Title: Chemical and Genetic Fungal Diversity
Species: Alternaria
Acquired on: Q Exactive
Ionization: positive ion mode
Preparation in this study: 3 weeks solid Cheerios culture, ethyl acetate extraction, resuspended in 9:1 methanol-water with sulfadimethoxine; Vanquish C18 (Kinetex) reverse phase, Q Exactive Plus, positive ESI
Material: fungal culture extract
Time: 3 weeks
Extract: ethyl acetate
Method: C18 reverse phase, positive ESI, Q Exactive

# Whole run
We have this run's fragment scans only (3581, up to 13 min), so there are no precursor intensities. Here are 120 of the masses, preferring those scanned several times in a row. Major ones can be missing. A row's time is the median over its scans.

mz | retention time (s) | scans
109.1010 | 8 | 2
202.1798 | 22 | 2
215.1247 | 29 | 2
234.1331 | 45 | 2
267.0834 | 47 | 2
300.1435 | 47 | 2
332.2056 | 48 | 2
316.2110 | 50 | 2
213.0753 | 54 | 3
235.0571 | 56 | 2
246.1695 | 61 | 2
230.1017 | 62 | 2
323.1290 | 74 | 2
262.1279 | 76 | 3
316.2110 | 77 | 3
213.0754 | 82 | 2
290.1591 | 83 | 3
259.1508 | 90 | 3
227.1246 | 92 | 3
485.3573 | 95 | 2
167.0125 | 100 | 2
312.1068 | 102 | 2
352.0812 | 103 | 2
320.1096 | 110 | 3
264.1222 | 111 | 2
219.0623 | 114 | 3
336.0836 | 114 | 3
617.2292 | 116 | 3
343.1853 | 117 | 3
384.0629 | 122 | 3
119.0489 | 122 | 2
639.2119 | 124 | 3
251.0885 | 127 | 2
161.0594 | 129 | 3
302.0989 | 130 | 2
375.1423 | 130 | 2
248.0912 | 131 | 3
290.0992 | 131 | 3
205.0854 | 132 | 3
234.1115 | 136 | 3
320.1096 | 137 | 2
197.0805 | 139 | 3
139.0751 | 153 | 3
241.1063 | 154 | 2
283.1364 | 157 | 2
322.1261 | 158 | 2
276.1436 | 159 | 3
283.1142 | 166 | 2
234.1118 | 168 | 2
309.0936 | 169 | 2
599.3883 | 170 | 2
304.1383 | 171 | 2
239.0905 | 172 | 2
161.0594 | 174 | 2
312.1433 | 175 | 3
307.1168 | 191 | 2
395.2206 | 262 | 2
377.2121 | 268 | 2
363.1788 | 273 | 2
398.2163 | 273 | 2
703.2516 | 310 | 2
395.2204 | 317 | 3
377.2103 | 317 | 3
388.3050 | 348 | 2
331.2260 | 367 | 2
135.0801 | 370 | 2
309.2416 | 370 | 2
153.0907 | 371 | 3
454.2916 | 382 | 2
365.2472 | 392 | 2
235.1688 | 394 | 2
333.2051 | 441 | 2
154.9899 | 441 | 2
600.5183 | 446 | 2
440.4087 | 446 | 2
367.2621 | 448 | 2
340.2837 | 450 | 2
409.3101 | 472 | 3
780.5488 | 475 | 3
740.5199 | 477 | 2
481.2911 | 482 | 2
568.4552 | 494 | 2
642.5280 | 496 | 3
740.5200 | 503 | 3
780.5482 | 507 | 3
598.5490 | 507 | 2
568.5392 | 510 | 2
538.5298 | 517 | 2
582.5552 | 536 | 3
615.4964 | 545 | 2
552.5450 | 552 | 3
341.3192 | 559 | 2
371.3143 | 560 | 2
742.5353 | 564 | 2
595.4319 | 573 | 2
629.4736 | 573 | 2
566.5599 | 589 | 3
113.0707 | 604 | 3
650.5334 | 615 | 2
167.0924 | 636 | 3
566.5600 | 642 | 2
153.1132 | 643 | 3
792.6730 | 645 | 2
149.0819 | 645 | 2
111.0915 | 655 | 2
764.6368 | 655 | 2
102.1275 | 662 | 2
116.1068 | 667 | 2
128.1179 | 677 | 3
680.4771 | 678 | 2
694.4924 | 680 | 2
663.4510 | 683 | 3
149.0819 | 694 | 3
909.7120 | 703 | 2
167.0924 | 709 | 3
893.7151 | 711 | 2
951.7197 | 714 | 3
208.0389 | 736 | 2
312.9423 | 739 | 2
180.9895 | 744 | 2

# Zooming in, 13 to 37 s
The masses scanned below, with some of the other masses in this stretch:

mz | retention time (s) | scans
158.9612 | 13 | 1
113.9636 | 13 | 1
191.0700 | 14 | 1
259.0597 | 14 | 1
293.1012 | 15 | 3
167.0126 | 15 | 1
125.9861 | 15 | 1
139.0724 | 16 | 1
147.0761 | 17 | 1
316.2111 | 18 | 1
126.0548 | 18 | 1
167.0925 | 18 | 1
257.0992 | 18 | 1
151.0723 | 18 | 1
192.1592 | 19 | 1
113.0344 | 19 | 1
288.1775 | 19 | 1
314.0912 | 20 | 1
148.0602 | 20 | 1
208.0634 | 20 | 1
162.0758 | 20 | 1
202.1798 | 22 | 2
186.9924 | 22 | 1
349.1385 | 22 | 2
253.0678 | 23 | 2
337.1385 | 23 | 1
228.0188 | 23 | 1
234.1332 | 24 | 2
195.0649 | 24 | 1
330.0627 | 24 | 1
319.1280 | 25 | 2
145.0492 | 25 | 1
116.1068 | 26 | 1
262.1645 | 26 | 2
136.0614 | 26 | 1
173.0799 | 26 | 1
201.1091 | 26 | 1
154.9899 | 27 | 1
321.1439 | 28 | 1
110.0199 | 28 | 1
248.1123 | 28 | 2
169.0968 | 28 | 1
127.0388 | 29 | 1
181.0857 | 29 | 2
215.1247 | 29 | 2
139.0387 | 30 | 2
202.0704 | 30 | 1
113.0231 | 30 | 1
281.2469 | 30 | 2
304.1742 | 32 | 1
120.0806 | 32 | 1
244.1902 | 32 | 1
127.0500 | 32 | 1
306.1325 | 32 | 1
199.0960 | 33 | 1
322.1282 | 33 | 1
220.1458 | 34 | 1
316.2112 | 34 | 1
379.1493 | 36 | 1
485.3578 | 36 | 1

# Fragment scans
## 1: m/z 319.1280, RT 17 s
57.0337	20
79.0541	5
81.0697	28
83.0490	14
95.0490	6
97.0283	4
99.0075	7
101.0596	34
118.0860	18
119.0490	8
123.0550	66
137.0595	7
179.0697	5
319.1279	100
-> Formula only (level 4): C16H18N2O5, [M+H]+.
Peak assignments: 57.0337: C3H5O+; 79.0541: C6H7+; 81.0697: C6H9+; 83.0490: C5H7O+; 95.0490: C6H7O+; 97.0283: C5H5O2+; 99.0075: C4H3O3+; 101.0596: C5H9O2+; 118.0860: C5H12NO2+; 119.0490: C8H7O+; 123.0550: C6H7N2O+; 137.0595: C8H9O2+; 179.0697: C10H11O3+; 319.1279: C16H19N2O5+ (precursor)

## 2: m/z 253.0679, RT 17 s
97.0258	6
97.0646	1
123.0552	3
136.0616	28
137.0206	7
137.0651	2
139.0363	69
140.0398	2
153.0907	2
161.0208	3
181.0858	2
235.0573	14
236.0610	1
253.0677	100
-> C10H14NaO6+; most likely C10H14O6 as [M+Na]+. No structure assigned. Estimated probability 0.97.
Peak assignments: 97.0258: C3H6NaO2+; 137.0206: C5H6NaO3+; 139.0363: C5H8NaO3+; 161.0208: C7H6NaO3+ (loss of C3H8O3); 235.0573: C10H12NaO5+ (loss of H2O); 253.0677: C10H14NaO6+ (precursor)

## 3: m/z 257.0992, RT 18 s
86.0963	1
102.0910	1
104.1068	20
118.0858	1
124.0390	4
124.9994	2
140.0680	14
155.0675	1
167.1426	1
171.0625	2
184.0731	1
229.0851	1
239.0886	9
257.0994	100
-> Losses from the precursor: H2O to 239.0886. Small ions: 124.0390 C6H6NO2+, 118.0858 C5H12NO2+, 104.1068 C5H14NO+, 86.0963 C5H12N+. Often a marker: 104.1068 (choline); isomers are possible.

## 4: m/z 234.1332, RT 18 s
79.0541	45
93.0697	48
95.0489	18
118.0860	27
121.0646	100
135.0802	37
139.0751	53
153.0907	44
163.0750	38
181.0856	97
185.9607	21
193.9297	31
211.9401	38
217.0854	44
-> Ion formula C10H20NO5+; adduct and structure open. Estimated probability 0.99.
Peak assignments: 79.0541: C6H7+; 93.0697: C7H9+; 95.0489: C6H7O+; 121.0646: C8H9O+; 135.0802: C9H11O+; 139.0751: C8H11O2+; 153.0907: C9H13O2+; 163.0750: C10H11O2+; 181.0856: C10H13O3+ (loss of 2 H2O + NH3)

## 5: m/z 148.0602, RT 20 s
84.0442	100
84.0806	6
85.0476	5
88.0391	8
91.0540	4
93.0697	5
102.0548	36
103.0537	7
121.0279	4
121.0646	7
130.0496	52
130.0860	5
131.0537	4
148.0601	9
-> Ion formula C5H10NO4+; adduct and structure open. Estimated probability 1.00. Likely class: Carboxylic acids and derivatives.
Peak assignments: 84.0442: C4H6NO+ (loss of CH2O2 + H2O); 88.0391: C3H6NO2+ (loss of C2H4O2); 102.0548: C4H8NO2+ (loss of CH2O2); 130.0496: C5H8NO3+ (loss of H2O); 148.0601: C5H10NO4+ (precursor)

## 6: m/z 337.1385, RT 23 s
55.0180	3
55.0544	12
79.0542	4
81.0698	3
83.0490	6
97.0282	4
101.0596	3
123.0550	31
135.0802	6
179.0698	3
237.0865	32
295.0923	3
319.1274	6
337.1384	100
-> C16H21N2O6+; most likely C16H20N2O6 as [M+H]+. No structure assigned. Estimated probability 0.80.
Peak assignments: 55.0180: C3H3O+; 55.0544: C4H7+; 79.0542: C6H7+; 81.0698: C6H9+; 83.0490: C5H7O+; 97.0282: C5H5O2+; 101.0596: C5H9O2+; 123.0550: C6H7N2O+; 135.0802: C9H11O+; 179.0698: C10H11O3+; 237.0865: C11H13N2O4+; 295.0923: C13H15N2O6+ (loss of C3H6); 319.1274: C16H19N2O5+ (loss of H2O); 337.1384: C16H21N2O6+ (precursor)

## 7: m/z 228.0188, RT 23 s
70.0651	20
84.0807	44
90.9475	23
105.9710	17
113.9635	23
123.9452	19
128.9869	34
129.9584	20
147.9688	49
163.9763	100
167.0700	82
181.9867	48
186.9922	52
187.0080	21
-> Likely inorganic or metal-containing ion. Estimated probability 0.80.

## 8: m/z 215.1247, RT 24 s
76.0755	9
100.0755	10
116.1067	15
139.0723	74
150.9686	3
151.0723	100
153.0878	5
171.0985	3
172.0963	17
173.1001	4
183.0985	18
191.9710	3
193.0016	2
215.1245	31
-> [M+H]+ of C7H14N6O2; best candidate, uncertain: 2-N,4-N-bis(methoxymethyl)-1,3,5-triazine-2,4,6-triamine, COCNc1nc(N)nc(NCOC)n1. Estimated probability 0.67. Likely class: Triazines.
Peak assignments: 76.0755: C3H10NO+; 183.0985: C6H11N6O+ (loss of CH4O); 215.1245: C7H15N6O2+ (precursor)
Possible structures for C7H14N6O2 [M+H]+ (probability): 2-N,4-N-bis(methoxymethyl)-1,3,5-triazine-2,4,6-triamine, COCNc1nc(N)nc(NCOC)n1, p=0.67; 2-N,2-N-bis(methoxymethyl)-1,3,5-triazine-2,4,6-triamine, COCN(COC)c1nc(N)nc(N)n1, p=0.10; something else, p=0.23

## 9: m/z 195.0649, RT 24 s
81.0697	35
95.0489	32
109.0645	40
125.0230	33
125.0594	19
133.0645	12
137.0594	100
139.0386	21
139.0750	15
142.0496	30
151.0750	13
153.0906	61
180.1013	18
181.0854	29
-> C10H11O4+; most likely C10H10O4 as [M+H]+. No structure assigned. Estimated probability 0.79.
Peak assignments: 81.0697: C6H9+; 95.0489: C6H7O+; 109.0645: C7H9O+ (loss of C3H2O3); 125.0230: C6H5O3+ (loss of C4H6O); 125.0594: C7H9O2+ (loss of C3H2O2); 133.0645: C9H9O+ (loss of CH2O3); 137.0594: C8H9O2+ (loss of C2H2O2); 139.0386: C7H7O3+ (loss of C3H4O); 139.0750: C8H11O2+ (loss of C2O2); 151.0750: C9H11O2+ (loss of CO2)

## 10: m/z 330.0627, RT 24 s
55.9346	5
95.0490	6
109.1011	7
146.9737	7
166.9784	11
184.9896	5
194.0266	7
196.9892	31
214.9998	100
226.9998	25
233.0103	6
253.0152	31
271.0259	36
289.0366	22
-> Small ions: 109.1011 C8H13+, 95.0490 C6H7O+. Candidate ion formulas, none certain: C13H16NO7S+, score 0.17.

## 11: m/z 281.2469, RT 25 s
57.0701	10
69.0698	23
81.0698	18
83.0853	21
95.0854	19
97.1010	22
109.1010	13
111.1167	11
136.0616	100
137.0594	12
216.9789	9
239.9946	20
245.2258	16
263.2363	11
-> Ion formula C18H33O2+; adduct and structure open. Estimated probability 1.00.
Peak assignments: 57.0701: C4H9+; 69.0698: C5H9+; 81.0698: C6H9+; 83.0853: C6H11+; 95.0854: C7H11+; 97.1010: C7H13+; 109.1010: C8H13+; 111.1167: C8H15+; 245.2258: C18H29+ (loss of 2 H2O); 263.2363: C18H31O+ (loss of H2O)

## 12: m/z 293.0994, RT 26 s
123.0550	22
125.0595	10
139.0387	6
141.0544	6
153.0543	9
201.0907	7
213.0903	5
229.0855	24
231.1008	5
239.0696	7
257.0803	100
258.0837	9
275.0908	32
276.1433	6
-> Small ions: 153.0543 C8H9O3+, 141.0544 C7H9O3+, 139.0387 C7H7O3+, 125.0595 C7H9O2+, 123.0550 C6H7N2O+.

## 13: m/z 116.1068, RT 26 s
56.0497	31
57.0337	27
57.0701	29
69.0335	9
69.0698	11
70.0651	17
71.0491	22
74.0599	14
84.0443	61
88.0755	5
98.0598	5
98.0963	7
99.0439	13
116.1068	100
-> Ion formula C6H14NO+; adduct and structure open. May be an in-source fragment. Estimated probability 1.00.
Peak assignments: 56.0497: C3H6N+ (loss of C3H8O); 57.0337: C3H5O+ (loss of C3H9N); 57.0701: C4H9+ (loss of C2H5NO); 69.0698: C5H9+ (loss of CH5NO); 70.0651: C4H8N+ (loss of C2H6O); 71.0491: C4H7O+ (loss of C2H7N); 74.0599: C3H8NO+ (loss of C3H6); 88.0755: C4H10NO+ (loss of C2H4); 98.0963: C6H12N+ (loss of H2O); 116.1068: C6H14NO+ (precursor)

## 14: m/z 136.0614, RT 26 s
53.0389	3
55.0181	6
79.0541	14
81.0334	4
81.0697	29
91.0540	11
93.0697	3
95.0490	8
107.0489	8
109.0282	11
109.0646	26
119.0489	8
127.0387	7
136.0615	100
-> Tentative composition C5H6N5+. A better scan would help confirm this.

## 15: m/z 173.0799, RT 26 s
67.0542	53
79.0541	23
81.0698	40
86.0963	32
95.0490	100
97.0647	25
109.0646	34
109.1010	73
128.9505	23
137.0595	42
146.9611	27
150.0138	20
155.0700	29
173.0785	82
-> Losses from the precursor: H2O to 155.0700, 2 H2O to 137.0595, CH2O2 + H2O to 109.0646. Small ions: 155.0700 C8H11O3+, 109.0646 C7H9O+, 97.0647 C6H9O+, 95.0490 C6H7O+, 81.0698 C6H9+, 79.0541 C6H7+, 67.0542 C5H7+.

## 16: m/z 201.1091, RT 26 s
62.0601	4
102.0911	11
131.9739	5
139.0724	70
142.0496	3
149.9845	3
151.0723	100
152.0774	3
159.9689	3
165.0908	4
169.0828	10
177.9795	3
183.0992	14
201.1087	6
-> C6H13N6O2+; most likely C6H12N6O2 as [M+H]+. No structure assigned. A better scan would help confirm this. Estimated probability 0.76.
Peak assignments: 183.0992: C6H11N6O+ (loss of H2O); 201.1087: C6H13N6O2+ (precursor)
Possible structures for C6H12N6O2 [M+H]+ (probability): COCNc1nc(N)nc(NCO)n1, p=0.17; something else, p=0.83

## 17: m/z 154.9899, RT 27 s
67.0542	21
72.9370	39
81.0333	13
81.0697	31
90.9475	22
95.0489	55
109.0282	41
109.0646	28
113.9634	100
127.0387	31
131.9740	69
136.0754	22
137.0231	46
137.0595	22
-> Probably not a sample metabolite as such: iron adduct ion, FeC4H7N2O+. A better scan would help confirm this. Estimated probability 0.91.

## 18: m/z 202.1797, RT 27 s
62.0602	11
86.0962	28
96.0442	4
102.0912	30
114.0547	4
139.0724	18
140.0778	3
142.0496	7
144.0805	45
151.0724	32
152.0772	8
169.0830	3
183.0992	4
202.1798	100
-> Ion formula C11H24NO2+; adduct and structure open.

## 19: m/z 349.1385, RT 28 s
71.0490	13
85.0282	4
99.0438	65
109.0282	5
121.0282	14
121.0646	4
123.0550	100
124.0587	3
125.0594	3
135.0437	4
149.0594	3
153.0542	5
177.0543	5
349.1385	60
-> Tentative composition C17H21N2O6+. Estimated probability 0.57.
Peak assignments: 71.0490: C4H7O+; 85.0282: C4H5O2+; 99.0438: C5H7O2+; 109.0282: C6H5O2+; 121.0282: C7H5O2+; 123.0550: C6H7N2O+; 153.0542: C8H9O3+; 177.0543: C10H9O3+; 349.1385: C17H21N2O6+ (precursor)

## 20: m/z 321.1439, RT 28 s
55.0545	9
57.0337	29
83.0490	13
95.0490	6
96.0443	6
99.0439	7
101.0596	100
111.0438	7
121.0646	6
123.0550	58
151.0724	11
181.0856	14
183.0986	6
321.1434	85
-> Tentative composition C16H21N2O5+. Estimated probability 0.63.
Peak assignments: 55.0545: C4H7+; 57.0337: C3H5O+; 83.0490: C5H7O+; 95.0490: C6H7O+; 96.0443: C5H6NO+; 99.0439: C5H7O2+; 101.0596: C5H9O2+; 111.0438: C6H7O2+; 121.0646: C8H9O+; 123.0550: C6H7N2O+; 181.0856: C10H13O3+; 321.1434: C16H21N2O5+ (precursor)

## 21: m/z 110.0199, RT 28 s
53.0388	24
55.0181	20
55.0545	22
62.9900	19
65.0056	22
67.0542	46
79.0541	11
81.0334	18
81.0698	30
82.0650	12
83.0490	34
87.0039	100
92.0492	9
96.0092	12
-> Small ions: 55.0181 C3H3O+.

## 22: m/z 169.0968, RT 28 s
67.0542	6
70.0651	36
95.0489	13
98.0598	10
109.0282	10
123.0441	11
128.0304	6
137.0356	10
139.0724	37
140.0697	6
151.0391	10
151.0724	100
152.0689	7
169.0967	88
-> C8H13N2O2+; most likely C8H12N2O2 as [M+H]+. No structure assigned.

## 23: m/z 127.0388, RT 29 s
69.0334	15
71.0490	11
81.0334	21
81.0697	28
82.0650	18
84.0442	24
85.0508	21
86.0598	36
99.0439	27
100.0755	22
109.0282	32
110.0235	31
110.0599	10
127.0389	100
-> Ion formula C6H7O3+; adduct and structure open.

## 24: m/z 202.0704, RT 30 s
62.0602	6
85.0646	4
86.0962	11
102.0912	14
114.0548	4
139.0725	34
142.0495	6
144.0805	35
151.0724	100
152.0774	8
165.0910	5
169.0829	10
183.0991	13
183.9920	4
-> Ion formula C8H12NO5+; adduct and structure open. A better scan would help confirm this. Some main peaks are unassigned, so the spectrum may be mixed.

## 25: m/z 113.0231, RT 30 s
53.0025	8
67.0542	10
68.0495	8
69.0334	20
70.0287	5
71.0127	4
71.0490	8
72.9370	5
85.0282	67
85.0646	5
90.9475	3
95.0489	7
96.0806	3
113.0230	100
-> C5H5O3+; most likely C5H4O3 as [M+H]+. No structure assigned. Estimated probability 0.71.
Peak assignments: 53.0025: C3HO+ (loss of C2H4O2); 69.0334: C4H5O+ (loss of CO2); 71.0127: C3H3O2+ (loss of C2H2O); 85.0282: C4H5O2+ (loss of CO); 113.0230: C5H5O3+ (precursor)
Possible structures for C5H4O3 [M+H]+ (probability): Citraconic anhydride, CC1=CC(=O)OC1=O, p=0.04; 2,7-dioxabicyclo[4.1.0]hept-4-en-3-one, O=C1C=CC2OC2O1, p=0.04; 5-hydroxyfuran-2-carbaldehyde, O=Cc1ccc(O)o1, p=0.03; something else, p=0.89

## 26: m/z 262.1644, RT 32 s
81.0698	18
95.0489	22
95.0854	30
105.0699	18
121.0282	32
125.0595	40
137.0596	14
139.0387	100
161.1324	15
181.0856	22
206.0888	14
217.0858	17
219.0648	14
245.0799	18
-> Tentative composition C12H24NO5+. Estimated probability 0.57.
Peak assignments: 81.0698: C6H9+; 95.0489: C6H7O+; 95.0854: C7H11+; 105.0699: C8H9+; 121.0282: C7H5O2+; 125.0595: C7H9O2+; 137.0596: C8H9O2+; 139.0387: C7H7O3+; 181.0856: C10H13O3+

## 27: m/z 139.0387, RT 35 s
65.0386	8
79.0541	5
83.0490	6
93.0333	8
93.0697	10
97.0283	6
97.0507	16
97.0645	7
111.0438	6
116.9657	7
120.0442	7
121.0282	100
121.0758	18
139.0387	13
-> C7H7O3+; most likely C7H6O3 as [M+H]+. No structure assigned. Estimated probability 0.75.
Peak assignments: 65.0386: C5H5+ (loss of C2H2O3); 83.0490: C5H7O+ (loss of C2O2); 93.0333: C6H5O+ (loss of CH2O2); 97.0283: C5H5O2+ (loss of C2H2O); 111.0438: C6H7O2+ (loss of CO); 121.0282: C7H5O2+ (loss of H2O); 139.0387: C7H7O3+ (precursor)
Possible structures for C7H6O3 [M+H]+ (probability): 3-(furan-2-yl)prop-2-enoic acid, O=C(O)C=Cc1ccco1, p=0.06; 5-(2-oxopropylidene)furan-2-one, CC(=O)C=C1C=CC(=O)O1, p=0.05; something else, p=0.89

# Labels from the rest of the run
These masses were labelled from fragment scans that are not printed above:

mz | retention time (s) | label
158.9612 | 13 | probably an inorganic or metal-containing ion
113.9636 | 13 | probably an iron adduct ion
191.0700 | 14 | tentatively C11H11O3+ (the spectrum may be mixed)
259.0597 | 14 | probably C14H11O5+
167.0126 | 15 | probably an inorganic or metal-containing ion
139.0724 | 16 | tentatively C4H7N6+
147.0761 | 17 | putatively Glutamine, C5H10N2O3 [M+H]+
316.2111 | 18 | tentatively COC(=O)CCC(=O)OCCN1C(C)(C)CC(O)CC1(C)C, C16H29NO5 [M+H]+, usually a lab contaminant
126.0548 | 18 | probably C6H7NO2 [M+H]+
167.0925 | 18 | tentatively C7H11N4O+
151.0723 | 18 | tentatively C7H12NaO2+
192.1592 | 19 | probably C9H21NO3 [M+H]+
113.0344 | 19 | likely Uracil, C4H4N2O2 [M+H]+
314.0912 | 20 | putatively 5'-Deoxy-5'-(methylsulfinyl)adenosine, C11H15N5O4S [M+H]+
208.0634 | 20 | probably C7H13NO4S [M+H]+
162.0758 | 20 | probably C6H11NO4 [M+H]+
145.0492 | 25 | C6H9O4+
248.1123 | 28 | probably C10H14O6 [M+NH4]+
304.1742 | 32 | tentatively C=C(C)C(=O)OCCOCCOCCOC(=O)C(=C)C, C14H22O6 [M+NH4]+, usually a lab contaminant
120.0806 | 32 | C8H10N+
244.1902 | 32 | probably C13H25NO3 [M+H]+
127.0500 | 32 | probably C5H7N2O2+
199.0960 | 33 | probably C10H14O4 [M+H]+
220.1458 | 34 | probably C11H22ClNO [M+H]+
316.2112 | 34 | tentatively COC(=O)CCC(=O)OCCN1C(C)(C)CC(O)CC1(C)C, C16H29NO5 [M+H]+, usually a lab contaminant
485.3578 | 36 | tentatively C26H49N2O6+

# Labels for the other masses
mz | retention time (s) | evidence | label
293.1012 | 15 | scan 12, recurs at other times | unknown (perhaps background, or a peak's tail)
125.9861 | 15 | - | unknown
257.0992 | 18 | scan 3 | unknown
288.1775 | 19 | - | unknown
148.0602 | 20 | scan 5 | C5H10NO4+
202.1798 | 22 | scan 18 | probably C11H24NO2+
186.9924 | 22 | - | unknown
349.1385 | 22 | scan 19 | tentatively C17H21N2O6+
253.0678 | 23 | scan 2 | probably C10H14O6 [M+Na]+
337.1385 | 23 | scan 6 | probably C16H20N2O6 [M+H]+
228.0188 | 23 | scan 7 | probably an inorganic or metal-containing ion
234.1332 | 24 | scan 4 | C10H20NO5+
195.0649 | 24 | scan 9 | probably C10H10O4 [M+H]+
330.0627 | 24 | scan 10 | unknown
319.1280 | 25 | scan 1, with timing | probably [M+H-H2O]+ of the molecule that gives 337.1385 (C16H20N2O6)
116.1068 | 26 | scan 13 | C6H14NO+
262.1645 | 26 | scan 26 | tentatively C12H24NO5+
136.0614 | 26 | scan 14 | tentatively C5H6N5+
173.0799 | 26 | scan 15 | unknown
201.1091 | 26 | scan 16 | probably C6H12N6O2 [M+H]+
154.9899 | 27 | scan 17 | probably an iron adduct ion
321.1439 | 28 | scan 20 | tentatively C16H21N2O5+
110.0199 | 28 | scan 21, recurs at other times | unknown (perhaps background, or a peak's tail)
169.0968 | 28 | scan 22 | probably C8H12N2O2 [M+H]+
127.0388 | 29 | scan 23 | probably C6H7O3+
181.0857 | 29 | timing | probably [M+H-H2O]+ of the molecule that gives 199.0960 (C10H14O4)
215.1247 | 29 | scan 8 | tentatively 2-N,4-N-bis(methoxymethyl)-1,3,5-triazine-2,4,6-triamine, C7H14N6O2 [M+H]+, usually a lab contaminant
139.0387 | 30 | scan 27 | probably C7H6O3 [M+H]+
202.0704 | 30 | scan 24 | probably C8H12NO5+ (the spectrum may be mixed)
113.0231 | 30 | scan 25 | probably C5H4O3 [M+H]+
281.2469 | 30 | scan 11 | C18H33O2+
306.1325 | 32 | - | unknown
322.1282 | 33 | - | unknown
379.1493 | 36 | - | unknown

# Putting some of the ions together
- At 23 s, 2 masses probably come from one molecule, C16H20N2O6: 337.1385 [M+H]+ and 319.1280 [M+H-H2O]+.
- At 33 s, 2 masses probably come from one molecule, C10H14O4: 199.0960 [M+H]+ and 181.0857 [M+H-H2O]+.